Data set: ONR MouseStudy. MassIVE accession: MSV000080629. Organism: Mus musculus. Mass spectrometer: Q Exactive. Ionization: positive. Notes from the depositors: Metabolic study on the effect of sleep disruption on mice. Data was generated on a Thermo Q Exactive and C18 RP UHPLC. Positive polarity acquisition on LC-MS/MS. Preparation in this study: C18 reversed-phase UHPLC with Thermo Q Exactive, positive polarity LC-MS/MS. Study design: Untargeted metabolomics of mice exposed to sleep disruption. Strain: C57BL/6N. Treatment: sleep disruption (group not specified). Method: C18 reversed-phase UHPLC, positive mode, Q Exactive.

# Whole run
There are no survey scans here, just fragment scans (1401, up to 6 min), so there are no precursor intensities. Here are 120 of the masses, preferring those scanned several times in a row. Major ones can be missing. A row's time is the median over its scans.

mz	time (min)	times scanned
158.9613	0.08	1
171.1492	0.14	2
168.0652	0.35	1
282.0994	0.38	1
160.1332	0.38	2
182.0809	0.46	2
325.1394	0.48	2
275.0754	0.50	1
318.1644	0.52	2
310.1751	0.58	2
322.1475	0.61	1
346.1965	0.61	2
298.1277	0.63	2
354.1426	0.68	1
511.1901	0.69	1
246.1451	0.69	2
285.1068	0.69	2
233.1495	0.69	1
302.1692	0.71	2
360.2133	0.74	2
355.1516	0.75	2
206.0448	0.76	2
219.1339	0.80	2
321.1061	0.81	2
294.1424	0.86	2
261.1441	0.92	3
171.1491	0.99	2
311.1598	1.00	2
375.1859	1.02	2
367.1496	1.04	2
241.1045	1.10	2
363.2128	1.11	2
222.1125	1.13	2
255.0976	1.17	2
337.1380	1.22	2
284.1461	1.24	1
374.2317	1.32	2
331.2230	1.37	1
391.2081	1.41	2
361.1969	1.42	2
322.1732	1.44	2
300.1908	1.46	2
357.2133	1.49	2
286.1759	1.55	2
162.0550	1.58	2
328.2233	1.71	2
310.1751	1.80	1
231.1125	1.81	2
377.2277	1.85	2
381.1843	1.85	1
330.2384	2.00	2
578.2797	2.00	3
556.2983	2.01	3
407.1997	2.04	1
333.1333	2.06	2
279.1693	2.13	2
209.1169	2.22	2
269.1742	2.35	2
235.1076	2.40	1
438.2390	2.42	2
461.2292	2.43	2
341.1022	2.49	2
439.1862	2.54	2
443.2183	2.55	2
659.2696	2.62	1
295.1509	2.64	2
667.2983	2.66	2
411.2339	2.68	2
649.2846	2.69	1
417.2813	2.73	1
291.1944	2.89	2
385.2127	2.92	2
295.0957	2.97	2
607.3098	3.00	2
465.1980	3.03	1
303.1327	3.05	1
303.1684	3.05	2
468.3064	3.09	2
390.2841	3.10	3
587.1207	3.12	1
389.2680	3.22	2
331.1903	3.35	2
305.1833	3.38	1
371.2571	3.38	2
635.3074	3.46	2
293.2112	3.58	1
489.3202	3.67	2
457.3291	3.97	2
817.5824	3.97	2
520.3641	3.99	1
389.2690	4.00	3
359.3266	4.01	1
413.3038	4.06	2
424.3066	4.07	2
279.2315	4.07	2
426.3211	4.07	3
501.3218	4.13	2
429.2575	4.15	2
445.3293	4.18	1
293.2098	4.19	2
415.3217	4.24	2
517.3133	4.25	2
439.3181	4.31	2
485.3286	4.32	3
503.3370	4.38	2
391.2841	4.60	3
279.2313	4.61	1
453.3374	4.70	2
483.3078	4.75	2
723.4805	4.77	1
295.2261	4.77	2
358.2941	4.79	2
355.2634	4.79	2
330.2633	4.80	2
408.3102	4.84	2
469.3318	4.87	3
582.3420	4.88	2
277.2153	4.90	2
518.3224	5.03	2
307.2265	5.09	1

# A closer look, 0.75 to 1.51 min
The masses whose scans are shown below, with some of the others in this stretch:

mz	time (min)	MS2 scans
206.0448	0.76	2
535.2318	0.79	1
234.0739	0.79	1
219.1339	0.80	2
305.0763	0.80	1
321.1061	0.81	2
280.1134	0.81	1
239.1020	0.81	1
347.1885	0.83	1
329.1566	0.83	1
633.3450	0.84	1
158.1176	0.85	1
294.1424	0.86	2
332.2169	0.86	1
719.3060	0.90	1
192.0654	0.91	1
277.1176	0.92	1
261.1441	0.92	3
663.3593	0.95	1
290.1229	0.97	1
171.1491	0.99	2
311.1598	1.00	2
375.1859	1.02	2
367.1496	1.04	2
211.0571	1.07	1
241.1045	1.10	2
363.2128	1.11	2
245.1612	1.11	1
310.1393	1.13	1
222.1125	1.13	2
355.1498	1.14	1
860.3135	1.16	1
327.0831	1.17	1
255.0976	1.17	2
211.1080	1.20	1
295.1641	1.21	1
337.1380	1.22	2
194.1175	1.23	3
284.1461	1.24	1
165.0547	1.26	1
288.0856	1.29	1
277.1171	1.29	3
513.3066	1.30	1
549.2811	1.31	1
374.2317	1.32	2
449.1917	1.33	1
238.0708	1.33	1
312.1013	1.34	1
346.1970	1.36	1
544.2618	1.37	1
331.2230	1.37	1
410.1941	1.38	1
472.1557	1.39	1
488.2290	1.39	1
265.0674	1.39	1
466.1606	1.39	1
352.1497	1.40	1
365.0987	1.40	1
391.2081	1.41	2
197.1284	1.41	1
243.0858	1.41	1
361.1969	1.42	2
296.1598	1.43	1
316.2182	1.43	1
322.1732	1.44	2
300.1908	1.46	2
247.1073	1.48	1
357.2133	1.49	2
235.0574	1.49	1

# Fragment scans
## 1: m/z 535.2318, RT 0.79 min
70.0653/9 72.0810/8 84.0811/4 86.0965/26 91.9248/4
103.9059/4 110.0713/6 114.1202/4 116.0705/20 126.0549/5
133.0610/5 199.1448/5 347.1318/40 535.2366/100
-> By mass alone: 116.0705 C5H10NO2+, 86.0965 C5H12N+, 84.0811 C5H10N+, 72.0810 C4H10N+, 70.0653 C4H8N+. Possible markers: 86.0965 (leucine or isoleucine immonium), 70.0653 (proline immonium).

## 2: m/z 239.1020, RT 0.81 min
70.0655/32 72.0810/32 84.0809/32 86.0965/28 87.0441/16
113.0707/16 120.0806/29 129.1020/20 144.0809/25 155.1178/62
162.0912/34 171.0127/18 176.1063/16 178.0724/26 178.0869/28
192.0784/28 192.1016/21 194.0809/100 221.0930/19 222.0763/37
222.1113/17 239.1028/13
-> Composition C11H15N2O4+; not identified further. Confidence 0.98.
Peak assignments:
- 70.0655 C4H8N+
- 72.0810 C4H10N+
- 84.0809 C5H10N+
- 86.0965 C5H12N+
- 87.0441 C4H7O2+
- 113.0707 C5H9N2O+
- 120.0806 C8H10N+
- 144.0809 C10H10N+
- 155.1178 C8H15N2O+
- 162.0912 C10H12NO+
- 178.0869 C10H12NO2+
- 194.0809 C10H12NO3+
- 221.0930 C11H13N2O3+
- 222.0763 C11H12NO4+
- 239.1028 C11H15N2O4+ (precursor)

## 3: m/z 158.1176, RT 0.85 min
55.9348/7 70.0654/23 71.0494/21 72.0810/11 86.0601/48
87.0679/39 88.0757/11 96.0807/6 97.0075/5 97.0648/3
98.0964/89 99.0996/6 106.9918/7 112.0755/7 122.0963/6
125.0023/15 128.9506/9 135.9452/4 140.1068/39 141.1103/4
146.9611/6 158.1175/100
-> Likely formula C8H15NO2 ([M+H]+, ion C8H16NO2+). Confidence 0.76.
Peak assignments:
- 70.0654 C4H8N+
- 71.0494 C4H7O+
- 72.0810 C4H10N+
- 86.0601 C4H8NO+
- 88.0757 C4H10NO+
- 96.0807 C6H10N+
- 98.0964 C6H12N+
- 112.0755 C6H10NO+
- 122.0963 C8H12N+
- 140.1068 C8H14NO+
- 158.1175 C8H16NO2+ (precursor)

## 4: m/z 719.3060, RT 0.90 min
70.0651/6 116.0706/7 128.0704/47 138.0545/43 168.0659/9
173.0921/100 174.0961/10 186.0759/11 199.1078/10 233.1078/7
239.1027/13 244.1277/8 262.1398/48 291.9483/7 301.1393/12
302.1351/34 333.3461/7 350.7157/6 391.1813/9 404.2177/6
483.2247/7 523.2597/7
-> Likely formula C29H46N6O15 ([M+H]+, ion C29H47N6O15+). Confidence 0.80. Likely class: Carboxylic acids and derivatives.
Peak assignments:
- 70.0651 C4H8N+
- 116.0706 C5H10NO2+
- 128.0704 C6H10NO2+
- 138.0545 C7H8NO2+
- 168.0659 C8H10NO3+
- 173.0921 C7H13N2O3+
- 186.0759 C8H12NO4+
- 199.1078 C9H15N2O3+
- 233.1078 C16H13N2+
- 262.1398 C10H20N3O5+
- 302.1351 C12H20N3O6+
- 404.2177 C21H30N3O5+
Chance of each structure:
- CC(=O)NC1C(O)OC(CO)C(O)C1OC(C)C(=O)NC(C)C(=O)NC(CCC(=O)NC(CCCC(N)C(=O)O)C(=O)NC(C)C(=O)O)C(=O)O as [M+H-H2O]+: 0.06
- CC(=O)NC1C2OCC(O2)C(O)C1OC(C)C(=O)NC(C)C(=O)NC(CCC(=O)NC(CCCC(N)C(=O)O)C(=O)NC(C)C(=O)O)C(=O)O as [M+H]+ (in silico): 0.06
- CC(=O)NC1C2OCC(O2)C(O)C1OC(C)C(=O)NC(C)C(=O)NC(CCC(=O)O)C(=O)NC(CCCC(N)C(=O)O)C(=O)NC(C)C(=O)O as [M+H]+: 0.03
- other: 0.85

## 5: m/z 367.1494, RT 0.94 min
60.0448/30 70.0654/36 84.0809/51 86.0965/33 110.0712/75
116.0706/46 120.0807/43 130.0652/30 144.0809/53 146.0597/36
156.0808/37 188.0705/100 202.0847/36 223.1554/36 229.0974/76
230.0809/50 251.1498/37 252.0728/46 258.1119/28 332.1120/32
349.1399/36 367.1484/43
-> Likely formula C17H22N2O7 ([M+H]+, ion C17H23N2O7+). Confidence 0.95.
Peak assignments:
- 60.0448 C2H6NO+
- 70.0654 C4H8N+
- 84.0809 C5H10N+
- 86.0965 C5H12N+
- 116.0706 C5H10NO2+
- 120.0807 C8H10N+
- 130.0652 C9H8N+
- 144.0809 C10H10N+
- 146.0597 C9H8NO+
- 156.0808 C11H10N+
- 188.0705 C11H10NO2+
- 223.1554 C13H21NO2+•
- 229.0974 C13H13N2O2+
- 230.0809 C13H12NO3+
- 252.0728 C11H12N2O5+•
- 258.1119 C15H16NO3+
- 332.1120 C17H18NO6+
- 349.1399 C17H21N2O6+
- 367.1484 C17H23N2O7+ (precursor)
Chance of each structure for C17H22N2O7 [M+H]+:
- 1-beta-D-Glucopyranosyl-L-tryptophan, NC(Cc1cn(C2OC(CO)C(O)C(O)C2O)c2ccccc12)C(=O)O: 0.09
- Tryptophan 2-C-mannoside, NC(Cc1c(C2OC(CO)C(O)C(O)C2O)[nH]c2ccccc12)C(=O)O: 0.06
- other: 0.85

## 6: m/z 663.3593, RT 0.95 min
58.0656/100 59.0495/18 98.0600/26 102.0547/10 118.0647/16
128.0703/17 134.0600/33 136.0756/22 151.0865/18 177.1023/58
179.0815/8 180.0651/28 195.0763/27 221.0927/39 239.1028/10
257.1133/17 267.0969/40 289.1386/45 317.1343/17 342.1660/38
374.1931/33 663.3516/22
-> By mass alone: 118.0647 C8H8N+, 102.0547 C4H8NO2+, 59.0495 C3H7O+, 58.0656 C3H8N+.

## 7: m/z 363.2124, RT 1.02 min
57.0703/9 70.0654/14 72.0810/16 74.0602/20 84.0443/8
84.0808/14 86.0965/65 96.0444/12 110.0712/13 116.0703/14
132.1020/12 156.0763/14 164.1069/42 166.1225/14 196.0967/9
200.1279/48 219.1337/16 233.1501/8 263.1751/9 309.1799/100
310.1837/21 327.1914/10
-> Likely formula C16H30N2O7 ([M+H]+, ion C16H31N2O7+). Confidence 0.94.
Peak assignments:
- 57.0703 C4H9+
- 70.0654 C4H8N+
- 72.0810 C4H10N+
- 74.0602 C3H8NO+
- 84.0443 C4H6NO+
- 84.0808 C5H10N+
- 86.0965 C5H12N+
- 96.0444 C5H6NO+
- 116.0703 C5H10NO2+
- 132.1020 C6H14NO2+
- 164.1069 C10H14NO+
- 166.1225 C10H16NO+
- 196.0967 C10H14NO3+
- 200.1279 C10H18NO3+
- 219.1337 C9H19N2O4+
- 233.1501 C10H21N2O4+
- 263.1751 C15H23N2O2+
- 309.1799 C16H25N2O4+
- 327.1914 C16H27N2O5+

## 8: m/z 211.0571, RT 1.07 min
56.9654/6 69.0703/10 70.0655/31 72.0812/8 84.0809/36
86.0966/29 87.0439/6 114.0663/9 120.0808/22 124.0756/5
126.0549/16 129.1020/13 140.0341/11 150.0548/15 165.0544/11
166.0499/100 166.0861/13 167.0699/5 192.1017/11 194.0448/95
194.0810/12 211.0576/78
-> By mass alone: 140.0341 C6H6NO3+, 87.0439 C4H7O2+, 69.0703 C5H9+.

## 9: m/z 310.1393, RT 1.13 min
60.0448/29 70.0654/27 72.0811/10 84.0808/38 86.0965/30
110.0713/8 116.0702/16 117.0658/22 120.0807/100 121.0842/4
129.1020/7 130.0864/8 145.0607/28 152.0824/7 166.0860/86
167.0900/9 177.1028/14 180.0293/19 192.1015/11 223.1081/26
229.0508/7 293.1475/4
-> Likely formula C14H19N3O5 ([M+H]+, ion C14H20N3O5+). Confidence 0.96.
Peak assignments:
- 60.0448 C2H6NO+
- 70.0654 C4H8N+
- 72.0811 C4H10N+
- 84.0808 C5H10N+
- 86.0965 C5H12N+
- 110.0713 C5H8N3+
- 116.0702 C5H10NO2+
- 117.0658 C4H9N2O2+
- 120.0807 C8H10N+
- 129.1020 C6H13N2O+
- 130.0864 C6H12NO2+
- 145.0607 C5H9N2O3+
- 152.0824 C7H10N3O+
- 166.0860 C9H12NO2+
- 177.1028 C10H13N2O+
- 180.0293 C8H6NO4+
- 192.1015 C11H14NO2+
- 223.1081 C11H15N2O3+
Chance of each structure for C14H19N3O5 [M+H]+:
- Ser-Gly-Phe, NC(CO)C(=O)NCC(=O)NC(Cc1ccccc1)C(=O)O: 0.10
- other: 0.90

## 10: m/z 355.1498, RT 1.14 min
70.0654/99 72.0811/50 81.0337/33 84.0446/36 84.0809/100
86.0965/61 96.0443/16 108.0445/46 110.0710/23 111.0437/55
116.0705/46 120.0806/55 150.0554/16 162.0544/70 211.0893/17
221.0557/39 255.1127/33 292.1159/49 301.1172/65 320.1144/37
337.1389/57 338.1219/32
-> Likely formula C16H22N2O7 ([M+H]+, ion C16H23N2O7+). Confidence 0.79.
Peak assignments:
- 70.0654 C4H8N+
- 72.0811 C4H10N+
- 81.0337 C5H5O+
- 84.0446 C4H6NO+
- 84.0809 C5H10N+
- 86.0965 C5H12N+
- 96.0443 C5H6NO+
- 108.0445 C6H6NO+
- 111.0437 C6H7O2+
- 116.0705 C5H10NO2+
- 120.0806 C8H10N+
- 150.0554 C8H8NO2+
- 162.0544 C9H8NO2+
- 221.0557 C10H9N2O4+
- 255.1127 C15H15N2O2+
- 301.1172 C16H17N2O4+
- 320.1144 C16H18NO6+
- 337.1389 C16H21N2O6+
- 338.1219 C16H20NO7+

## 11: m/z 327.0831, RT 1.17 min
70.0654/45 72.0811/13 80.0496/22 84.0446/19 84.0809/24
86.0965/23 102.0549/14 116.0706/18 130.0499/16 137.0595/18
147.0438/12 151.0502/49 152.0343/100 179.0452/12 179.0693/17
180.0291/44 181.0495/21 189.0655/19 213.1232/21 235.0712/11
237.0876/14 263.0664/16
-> Likely formula C13H14N2O8 ([M+H]+, ion C13H15N2O8+). Confidence 0.97. Likely class: Carboxylic acids and derivatives.
Peak assignments:
- 70.0654 C4H8N+
- 72.0811 C4H10N+
- 80.0496 C5H6N+
- 84.0446 C4H6NO+
- 84.0809 C5H10N+
- 102.0549 C4H8NO2+
- 116.0706 C5H10NO2+
- 130.0499 C5H8NO3+
- 137.0595 C8H9O2+
- 147.0438 C9H7O2+
- 151.0502 C7H7N2O2+
- 152.0343 C7H6NO3+
- 179.0452 C8H7N2O3+
- 179.0693 C10H11O3+
- 180.0291 C8H6NO4+
- 181.0495 C9H9O4+
- 189.0655 C10H9N2O2+
- 235.0712 C11H11N2O4+
- 237.0876 C11H13N2O4+
- 263.0664 C12H11N2O5+

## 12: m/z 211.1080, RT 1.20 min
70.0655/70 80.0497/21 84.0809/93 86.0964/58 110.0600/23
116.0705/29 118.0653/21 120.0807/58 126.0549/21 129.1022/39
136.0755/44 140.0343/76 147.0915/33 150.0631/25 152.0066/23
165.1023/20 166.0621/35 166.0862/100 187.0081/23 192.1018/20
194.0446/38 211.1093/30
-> Ion formula probably C10H15N2O3+. Confidence 0.88.
Peak assignments:
- 70.0655 C4H8N+
- 80.0497 C5H6N+
- 84.0809 C5H10N+
- 86.0964 C5H12N+
- 110.0600 C6H8NO+
- 116.0705 C5H10NO2+
- 118.0653 C8H8N+
- 120.0807 C8H10N+
- 126.0549 C6H8NO2+
- 129.1022 C6H13N2O+
- 136.0755 C8H10NO+
- 140.0343 C6H6NO3+
- 147.0915 C9H11N2+
- 165.1023 C9H13N2O+
- 166.0621 C9H10O3+•
- 166.0862 C9H12NO2+
- 211.1093 C10H15N2O3+ (precursor)

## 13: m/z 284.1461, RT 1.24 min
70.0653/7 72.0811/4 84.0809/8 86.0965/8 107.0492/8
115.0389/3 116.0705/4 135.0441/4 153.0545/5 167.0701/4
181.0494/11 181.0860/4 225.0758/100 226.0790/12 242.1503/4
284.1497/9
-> By mass alone: 86.0965 C5H12N+, 84.0809 C5H10N+, 70.0653 C4H8N+.

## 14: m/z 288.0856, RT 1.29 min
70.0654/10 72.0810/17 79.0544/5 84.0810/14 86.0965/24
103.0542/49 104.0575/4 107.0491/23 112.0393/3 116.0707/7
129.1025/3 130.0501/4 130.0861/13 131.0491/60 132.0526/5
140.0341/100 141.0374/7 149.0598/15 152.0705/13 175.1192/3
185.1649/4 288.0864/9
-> Likely formula C15H13NO5 ([M+H]+, ion C15H14NO5+). Confidence 0.98.
Peak assignments:
- 70.0654 C4H8N+
- 79.0544 C6H7+
- 103.0542 C8H7+
- 107.0491 C7H7O+
- 131.0491 C9H7O+
- 140.0341 C6H6NO3+
- 149.0598 C9H9O2+
- 152.0705 C8H10NO2+
- 288.0864 C15H14NO5+ (precursor)
Chance of each structure for C15H13NO5 [M+H]+:
- O=C(OC(Cc1ccccc1)C(=O)O)c1cccnc1O (in silico): 0.17
- O=C(O)c1ccc(=O)n(C(Cc2ccccc2)C(=O)O)c1: 0.10
- other: 0.73

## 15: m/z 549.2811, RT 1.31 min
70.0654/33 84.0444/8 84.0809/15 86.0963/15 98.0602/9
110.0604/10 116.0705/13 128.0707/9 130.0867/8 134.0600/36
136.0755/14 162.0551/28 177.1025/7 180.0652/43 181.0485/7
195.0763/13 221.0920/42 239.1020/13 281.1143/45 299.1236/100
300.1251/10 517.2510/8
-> By mass alone: 130.0867 C6H12NO2+, 116.0705 C5H10NO2+, 110.0604 C6H8NO+, 86.0963 C5H12N+, 84.0809 C5H10N+, 84.0444 C4H6NO+, 70.0654 C4H8N+. Possible markers: 70.0654 (proline immonium).

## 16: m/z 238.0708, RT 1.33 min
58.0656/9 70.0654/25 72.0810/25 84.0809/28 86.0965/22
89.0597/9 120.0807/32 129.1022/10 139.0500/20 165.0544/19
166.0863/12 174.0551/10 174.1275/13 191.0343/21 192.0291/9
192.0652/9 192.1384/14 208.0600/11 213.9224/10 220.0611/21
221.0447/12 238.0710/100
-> Ion formula probably C11H12NO5+. Confidence 0.50.
Peak assignments:
- 58.0656 C3H8N+
- 70.0654 C4H8N+
- 120.0807 C8H10N+
- 165.0544 C9H9O3+
- 166.0863 C9H12NO2+
- 174.0551 C10H8NO2+
- 191.0343 C10H7O4+
- 192.0291 C9H6NO4+
- 192.0652 C10H10NO3+
- 208.0600 C10H10NO4+
- 220.0611 C11H10NO4+
- 221.0447 C11H9O5+
- 238.0710 C11H12NO5+ (precursor)

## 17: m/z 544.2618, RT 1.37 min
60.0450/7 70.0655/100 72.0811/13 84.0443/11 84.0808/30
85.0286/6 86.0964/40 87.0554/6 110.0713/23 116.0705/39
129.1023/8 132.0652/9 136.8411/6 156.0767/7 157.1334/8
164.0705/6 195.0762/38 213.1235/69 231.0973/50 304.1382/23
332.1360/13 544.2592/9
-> Likely formula C23H37N5O10 ([M+H]+, ion C23H38N5O10+). Confidence 0.90. Likely class: Polypeptides. A better scan would help confirm this.
Peak assignments:
- 60.0450 C2H6NO+
- 70.0655 C4H8N+
- 72.0811 C4H10N+
- 84.0443 C4H6NO+
- 84.0808 C5H10N+
- 85.0286 C4H5O2+
- 86.0964 C5H12N+
- 87.0554 C3H7N2O+
- 110.0713 C5H8N3+
- 116.0705 C5H10NO2+
- 129.1023 C6H13N2O+
- 132.0652 C5H10NO3+
- 156.0767 C6H10N3O2+
- 157.1334 C8H17N2O+
- 164.0705 C9H10NO2+
- 195.0762 C9H11N2O3+
- 213.1235 C10H17N2O3+
- 231.0973 C9H15N2O5+
- 304.1382 C13H22NO7+
- 332.1360 C17H20N2O5+•
- 544.2592 C23H38N5O10+ (precursor)

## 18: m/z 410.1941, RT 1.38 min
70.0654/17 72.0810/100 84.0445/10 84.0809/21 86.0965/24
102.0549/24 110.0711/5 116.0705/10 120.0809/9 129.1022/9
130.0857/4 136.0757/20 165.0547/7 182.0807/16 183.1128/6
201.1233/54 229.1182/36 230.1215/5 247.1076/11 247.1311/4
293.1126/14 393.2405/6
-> Level 3: related to the [M+H]+ ion of Glu-Val-Phe, CC(C)C(NC(=O)C(N)CCC(=O)O)C(=O)NC(Cc1ccccc1)C(=O)O, with +O (+15.9949 Da). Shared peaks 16, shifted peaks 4. So [M+H]+ of C19H27N3O7. The formula is firmer than the structure.
Peak assignments:
- 70.0654 C4H8N+
- 72.0810 C4H10N+
- 84.0445 C4H6NO+
- 84.0809 C5H10N+
- 86.0965 C5H12N+
- 102.0549 C4H8NO2+
- 110.0711 C5H8N3+
- 116.0705 C5H10NO2+
- 120.0809 C8H10N+
- 129.1022 C6H13N2O+
- 130.0857 C6H12NO2+
- 136.0757 C8H10NO+
- 165.0547 C9H9O3+
- 182.0807 C9H12NO3+
- 183.1128 C9H15N2O2+
- 201.1233 C9H17N2O3+
- 229.1182 C10H17N2O4+

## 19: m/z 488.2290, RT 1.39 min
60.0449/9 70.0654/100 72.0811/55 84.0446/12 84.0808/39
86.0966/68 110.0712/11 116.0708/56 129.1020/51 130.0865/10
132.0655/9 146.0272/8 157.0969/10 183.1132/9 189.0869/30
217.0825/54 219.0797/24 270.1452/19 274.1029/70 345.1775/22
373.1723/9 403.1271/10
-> Ion formula probably C27H30N5O4+. This spectrum alone may not be enough to confirm it. Confidence 0.58.
Peak assignments:
- 60.0449 C2H6NO+
- 70.0654 C4H8N+
- 72.0811 C4H10N+
- 84.0446 C4H6NO+
- 84.0808 C5H10N+
- 86.0966 C5H12N+
- 110.0712 C5H8N3+
- 116.0708 C5H10NO2+
- 129.1020 C6H13N2O+
- 130.0865 C6H12NO2+
- 132.0655 C5H10NO3+
- 157.0969 C7H13N2O2+
- 183.1132 C9H15N2O2+
- 189.0869 C7H13N2O4+
- 219.0797 C16H11O+
- 270.1452 C12H20N3O4+
- 345.1775 C17H23N5O3+•
Chance of each structure for C27H29N5O4 [M+H]+:
- NC(Cc1c[nH]c2ccccc12)C(=O)NC(Cc1c[nH]c2ccccc12)C(=O)N1CCCC1C(=O)O: 0.38
- other: 0.62

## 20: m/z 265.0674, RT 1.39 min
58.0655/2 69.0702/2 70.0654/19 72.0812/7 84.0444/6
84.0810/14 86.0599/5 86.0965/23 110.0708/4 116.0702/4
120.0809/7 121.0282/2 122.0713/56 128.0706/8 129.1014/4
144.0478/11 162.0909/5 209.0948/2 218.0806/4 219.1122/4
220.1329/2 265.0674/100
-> By mass alone: 116.0702 C5H10NO2+, 110.0708 C5H8N3+.

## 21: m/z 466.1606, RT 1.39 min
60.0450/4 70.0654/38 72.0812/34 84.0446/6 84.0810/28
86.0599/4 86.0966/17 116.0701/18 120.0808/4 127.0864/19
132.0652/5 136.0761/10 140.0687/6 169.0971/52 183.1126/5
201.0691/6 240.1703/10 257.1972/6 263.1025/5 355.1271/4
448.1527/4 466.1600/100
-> Ranked ion formulas (unconfirmed): C24H24N3O7+ 0.61; C19H29N3NaO7S+ 0.08. Top candidate: [M+H]+ of C24H23N3O7. Assuming C24H24N3O7+: fragments: 448.1527 C24H22N3O6+, 355.1271 C19H19N2O5+, 263.1025 C13H15N2O4+, 201.0691 C16H9+, 183.1126 C9H15N2O2+, 169.0971 C8H13N2O2+, 136.0761 C8H10NO+, 132.0652 C5H10NO3+, 127.0864 C6H11N2O+, 120.0808 C8H10N+, 116.0701 C5H10NO2+, 86.0966 C5H12N+, 86.0599 C4H8NO+, 84.0810 C5H10N+, 84.0446 C4H6NO+, 72.0812 C4H10N+, 70.0654 C4H8N+, 60.0450 C2H6NO+.

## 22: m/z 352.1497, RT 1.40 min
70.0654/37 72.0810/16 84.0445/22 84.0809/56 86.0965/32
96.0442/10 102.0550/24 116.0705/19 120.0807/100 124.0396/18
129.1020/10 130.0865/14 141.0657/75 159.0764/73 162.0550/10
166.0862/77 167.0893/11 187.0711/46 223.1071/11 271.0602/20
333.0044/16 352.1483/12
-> Tentatively Gly-Glu-Phe, NCC(=O)NC(CCC(=O)O)C(=O)NC(Cc1ccccc1)C(=O)O or a related isomer (C16H21N3O6, [M+H]+). Confidence 0.65. Likely class: Carboxylic acids and derivatives.
Peak assignments:
- 70.0654 C4H8N+
- 72.0810 C4H10N+
- 84.0445 C4H6NO+
- 84.0809 C5H10N+
- 86.0965 C5H12N+
- 96.0442 C5H6NO+
- 102.0550 C4H8NO2+
- 116.0705 C5H10NO2+
- 120.0807 C8H10N+
- 124.0396 C6H6NO2+
- 129.1020 C6H13N2O+
- 130.0865 C6H12NO2+
- 141.0657 C6H9N2O2+
- 159.0764 C6H11N2O3+
- 162.0550 C9H8NO2+
- 166.0862 C9H12NO2+
- 187.0711 C7H11N2O4+
- 223.1071 C11H15N2O3+
- 352.1483 C16H22N3O6+ (precursor)

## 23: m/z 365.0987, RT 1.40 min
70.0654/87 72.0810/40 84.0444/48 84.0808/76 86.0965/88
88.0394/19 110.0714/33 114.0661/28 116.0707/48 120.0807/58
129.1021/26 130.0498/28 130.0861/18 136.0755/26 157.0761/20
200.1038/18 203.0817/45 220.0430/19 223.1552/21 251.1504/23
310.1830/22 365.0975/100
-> By mass alone: 157.0761 C10H9N2+, 130.0498 C5H8NO3+, 120.0807 C8H10N+, 116.0707 C5H10NO2+, 88.0394 C3H6NO2+, 86.0965 C5H12N+, 84.0808 C5H10N+, 84.0444 C4H6NO+, 72.0810 C4H10N+, 70.0654 C4H8N+. Possible markers: 120.0807 (phenylalanine immonium), 86.0965 (leucine or isoleucine immonium), 84.0808 (lysine or pipecolate immonium).

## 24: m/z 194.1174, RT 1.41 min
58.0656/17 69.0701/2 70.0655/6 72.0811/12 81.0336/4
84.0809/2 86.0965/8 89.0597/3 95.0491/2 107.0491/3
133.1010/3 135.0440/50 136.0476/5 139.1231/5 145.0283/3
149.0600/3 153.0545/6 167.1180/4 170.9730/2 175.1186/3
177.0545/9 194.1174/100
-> Likely formula C11H15NO2 ([M+H]+, ion C11H16NO2+). Confidence 0.90.
Peak assignments:
- 58.0656 C3H8N+
- 69.0701 C5H9+
- 70.0655 C4H8N+
- 72.0811 C4H10N+
- 81.0336 C5H5O+
- 84.0809 C5H10N+
- 86.0965 C5H12N+
- 95.0491 C6H7O+
- 107.0491 C7H7O+
- 133.1010 C10H13+
- 135.0440 C8H7O2+
- 149.0600 C9H9O2+
- 194.1174 C11H16NO2+ (precursor)

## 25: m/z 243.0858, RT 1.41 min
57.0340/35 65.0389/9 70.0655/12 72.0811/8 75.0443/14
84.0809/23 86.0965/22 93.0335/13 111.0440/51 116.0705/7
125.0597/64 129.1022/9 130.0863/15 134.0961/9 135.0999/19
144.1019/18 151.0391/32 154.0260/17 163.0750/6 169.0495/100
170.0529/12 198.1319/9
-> Losses from the precursor: C5H8O4 to 111.0440. By mass alone: 84.0809 C5H10N+, 75.0443 C3H7O2+, 72.0811 C4H10N+, 70.0655 C4H8N+, 65.0389 C5H5+, 57.0340 C3H5O+. Possible markers: 84.0809 (lysine or pipecolate immonium).

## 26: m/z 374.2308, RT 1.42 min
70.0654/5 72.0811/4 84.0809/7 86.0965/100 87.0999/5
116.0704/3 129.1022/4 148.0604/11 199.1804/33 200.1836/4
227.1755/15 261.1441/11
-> Tentatively Ile-Ile-Glu, CCC(C)C(N)C(=O)NC(C(=O)NC(CCC(=O)O)C(=O)O)C(C)CC or a related isomer (C17H31N3O6, [M+H]+). Confidence 0.51.
Peak assignments:
- 70.0654 C4H8N+
- 84.0809 C5H10N+
- 86.0965 C5H12N+
- 129.1022 C6H13N2O+
- 148.0604 C5H10NO4+
- 199.1804 C11H23N2O+
- 227.1755 C12H23N2O2+
- 261.1441 C11H21N2O5+
Chance of each structure for C17H31N3O6 [M+H]+:
- Ile-Ile-Glu, CCC(C)C(N)C(=O)NC(C(=O)NC(CCC(=O)O)C(=O)O)C(C)CC: 0.17
- Leu-Leu-Glu, CC(C)CC(N)C(=O)NC(CC(C)C)C(=O)NC(CCC(=O)O)C(=O)O: 0.10
- Ile-Leu-Glu, CCC(C)C(N)C(=O)NC(CC(C)C)C(=O)NC(CCC(=O)O)C(=O)O: 0.07
- Leu-Ile-Glu, CCC(C)C(NC(=O)C(N)CC(C)C)C(=O)NC(CCC(=O)O)C(=O)O: 0.05
- other: 0.61

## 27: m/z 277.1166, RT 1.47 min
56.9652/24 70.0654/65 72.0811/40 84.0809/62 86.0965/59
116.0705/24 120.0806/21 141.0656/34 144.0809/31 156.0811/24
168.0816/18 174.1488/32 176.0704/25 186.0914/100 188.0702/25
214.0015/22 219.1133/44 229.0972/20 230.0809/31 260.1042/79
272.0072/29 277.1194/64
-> Likely formula C14H16N2O4 ([M+H]+, ion C14H17N2O4+). Confidence 0.77.
Peak assignments:
- 70.0654 C4H8N+
- 72.0811 C4H10N+
- 84.0809 C5H10N+
- 86.0965 C5H12N+
- 116.0705 C5H10NO2+
- 120.0806 C8H10N+
- 141.0656 C6H9N2O2+
- 144.0809 C10H10N+
- 156.0811 C11H10N+
- 168.0816 C12H10N+
- 176.0704 C10H10NO2+
- 186.0914 C12H12NO+
- 188.0702 C11H10NO2+
- 219.1133 C12H15N2O2+
- 229.0972 C13H13N2O2+
- 230.0809 C13H12NO3+
- 277.1194 C14H17N2O4+ (precursor)

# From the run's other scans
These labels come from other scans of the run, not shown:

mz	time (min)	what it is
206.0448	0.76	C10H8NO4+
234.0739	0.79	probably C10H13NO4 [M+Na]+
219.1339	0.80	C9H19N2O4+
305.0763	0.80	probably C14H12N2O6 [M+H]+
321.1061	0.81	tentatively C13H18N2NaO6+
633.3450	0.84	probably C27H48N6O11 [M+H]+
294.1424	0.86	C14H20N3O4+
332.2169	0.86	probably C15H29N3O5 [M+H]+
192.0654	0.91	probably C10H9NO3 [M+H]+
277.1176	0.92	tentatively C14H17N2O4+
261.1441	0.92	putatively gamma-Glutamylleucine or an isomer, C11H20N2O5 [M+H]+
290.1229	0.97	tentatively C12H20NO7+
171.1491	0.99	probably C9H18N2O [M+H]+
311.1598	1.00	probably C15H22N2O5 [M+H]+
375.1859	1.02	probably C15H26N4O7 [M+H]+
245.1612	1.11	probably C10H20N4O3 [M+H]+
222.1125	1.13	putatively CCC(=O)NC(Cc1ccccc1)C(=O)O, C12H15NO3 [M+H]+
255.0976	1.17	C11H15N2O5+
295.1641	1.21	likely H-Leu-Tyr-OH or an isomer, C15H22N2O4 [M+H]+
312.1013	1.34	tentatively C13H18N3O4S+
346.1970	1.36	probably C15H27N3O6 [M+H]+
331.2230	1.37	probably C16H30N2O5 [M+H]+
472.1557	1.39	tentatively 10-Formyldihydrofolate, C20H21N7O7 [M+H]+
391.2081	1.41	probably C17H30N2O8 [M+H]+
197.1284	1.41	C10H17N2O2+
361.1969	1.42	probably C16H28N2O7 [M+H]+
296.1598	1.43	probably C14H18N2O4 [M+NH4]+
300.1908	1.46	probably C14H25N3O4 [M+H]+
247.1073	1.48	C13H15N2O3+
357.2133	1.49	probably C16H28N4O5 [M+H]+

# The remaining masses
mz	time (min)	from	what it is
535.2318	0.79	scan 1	unlabelled
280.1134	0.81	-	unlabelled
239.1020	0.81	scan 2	C11H15N2O4+
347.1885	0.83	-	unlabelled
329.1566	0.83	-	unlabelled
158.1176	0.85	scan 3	probably C8H15NO2 [M+H]+
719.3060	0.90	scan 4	probably C29H46N6O15 [M+H]+
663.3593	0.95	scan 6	unlabelled
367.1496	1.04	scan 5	probably C17H22N2O7 [M+H]+
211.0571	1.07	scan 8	unlabelled
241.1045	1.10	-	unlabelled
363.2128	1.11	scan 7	probably C16H30N2O7 [M+H]+
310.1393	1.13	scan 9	probably C14H19N3O5 [M+H]+
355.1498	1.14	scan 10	probably C16H22N2O7 [M+H]+
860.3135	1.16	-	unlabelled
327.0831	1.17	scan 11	probably C13H14N2O8 [M+H]+
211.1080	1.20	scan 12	tentatively C10H15N2O3+
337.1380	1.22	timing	probably [M+H-H2O]+ of the molecule that gives 355.1498 (C16H22N2O7)
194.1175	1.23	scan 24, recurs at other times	probably C11H15NO2 [M+H]+ (perhaps background, or a peak's tail)
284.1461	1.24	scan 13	unlabelled
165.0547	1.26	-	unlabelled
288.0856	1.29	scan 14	probably C15H13NO5 [M+H]+
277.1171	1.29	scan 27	probably C14H16N2O4 [M+H]+
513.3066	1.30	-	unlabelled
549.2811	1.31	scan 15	unlabelled
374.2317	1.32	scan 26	tentatively Ile-Ile-Glu or an isomer, C17H31N3O6 [M+H]+
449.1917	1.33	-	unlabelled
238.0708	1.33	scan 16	tentatively C11H12NO5+
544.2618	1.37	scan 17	probably C23H37N5O10 [M+H]+
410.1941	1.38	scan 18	probably C19H27N3O7 [M+H]+
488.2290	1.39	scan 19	tentatively C27H30N5O4+
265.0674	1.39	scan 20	unlabelled
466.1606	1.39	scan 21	unlabelled
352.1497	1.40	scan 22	tentatively Gly-Glu-Phe or an isomer, C16H21N3O6 [M+H]+
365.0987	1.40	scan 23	unlabelled
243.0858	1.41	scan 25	unlabelled
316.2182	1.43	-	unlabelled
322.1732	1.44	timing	probably [M+Na]+ of the molecule that gives 300.1908 (C14H25N3O4)
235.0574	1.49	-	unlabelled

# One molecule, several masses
- At 1.14 min, 2 masses probably come from one molecule, C16H22N2O7: 355.1498 [M+H]+ and 337.1380 [M+H-H2O]+.
- At 1.46 min, 2 masses probably come from one molecule, C14H25N3O4: 300.1908 [M+H]+ and 322.1732 [M+Na]+.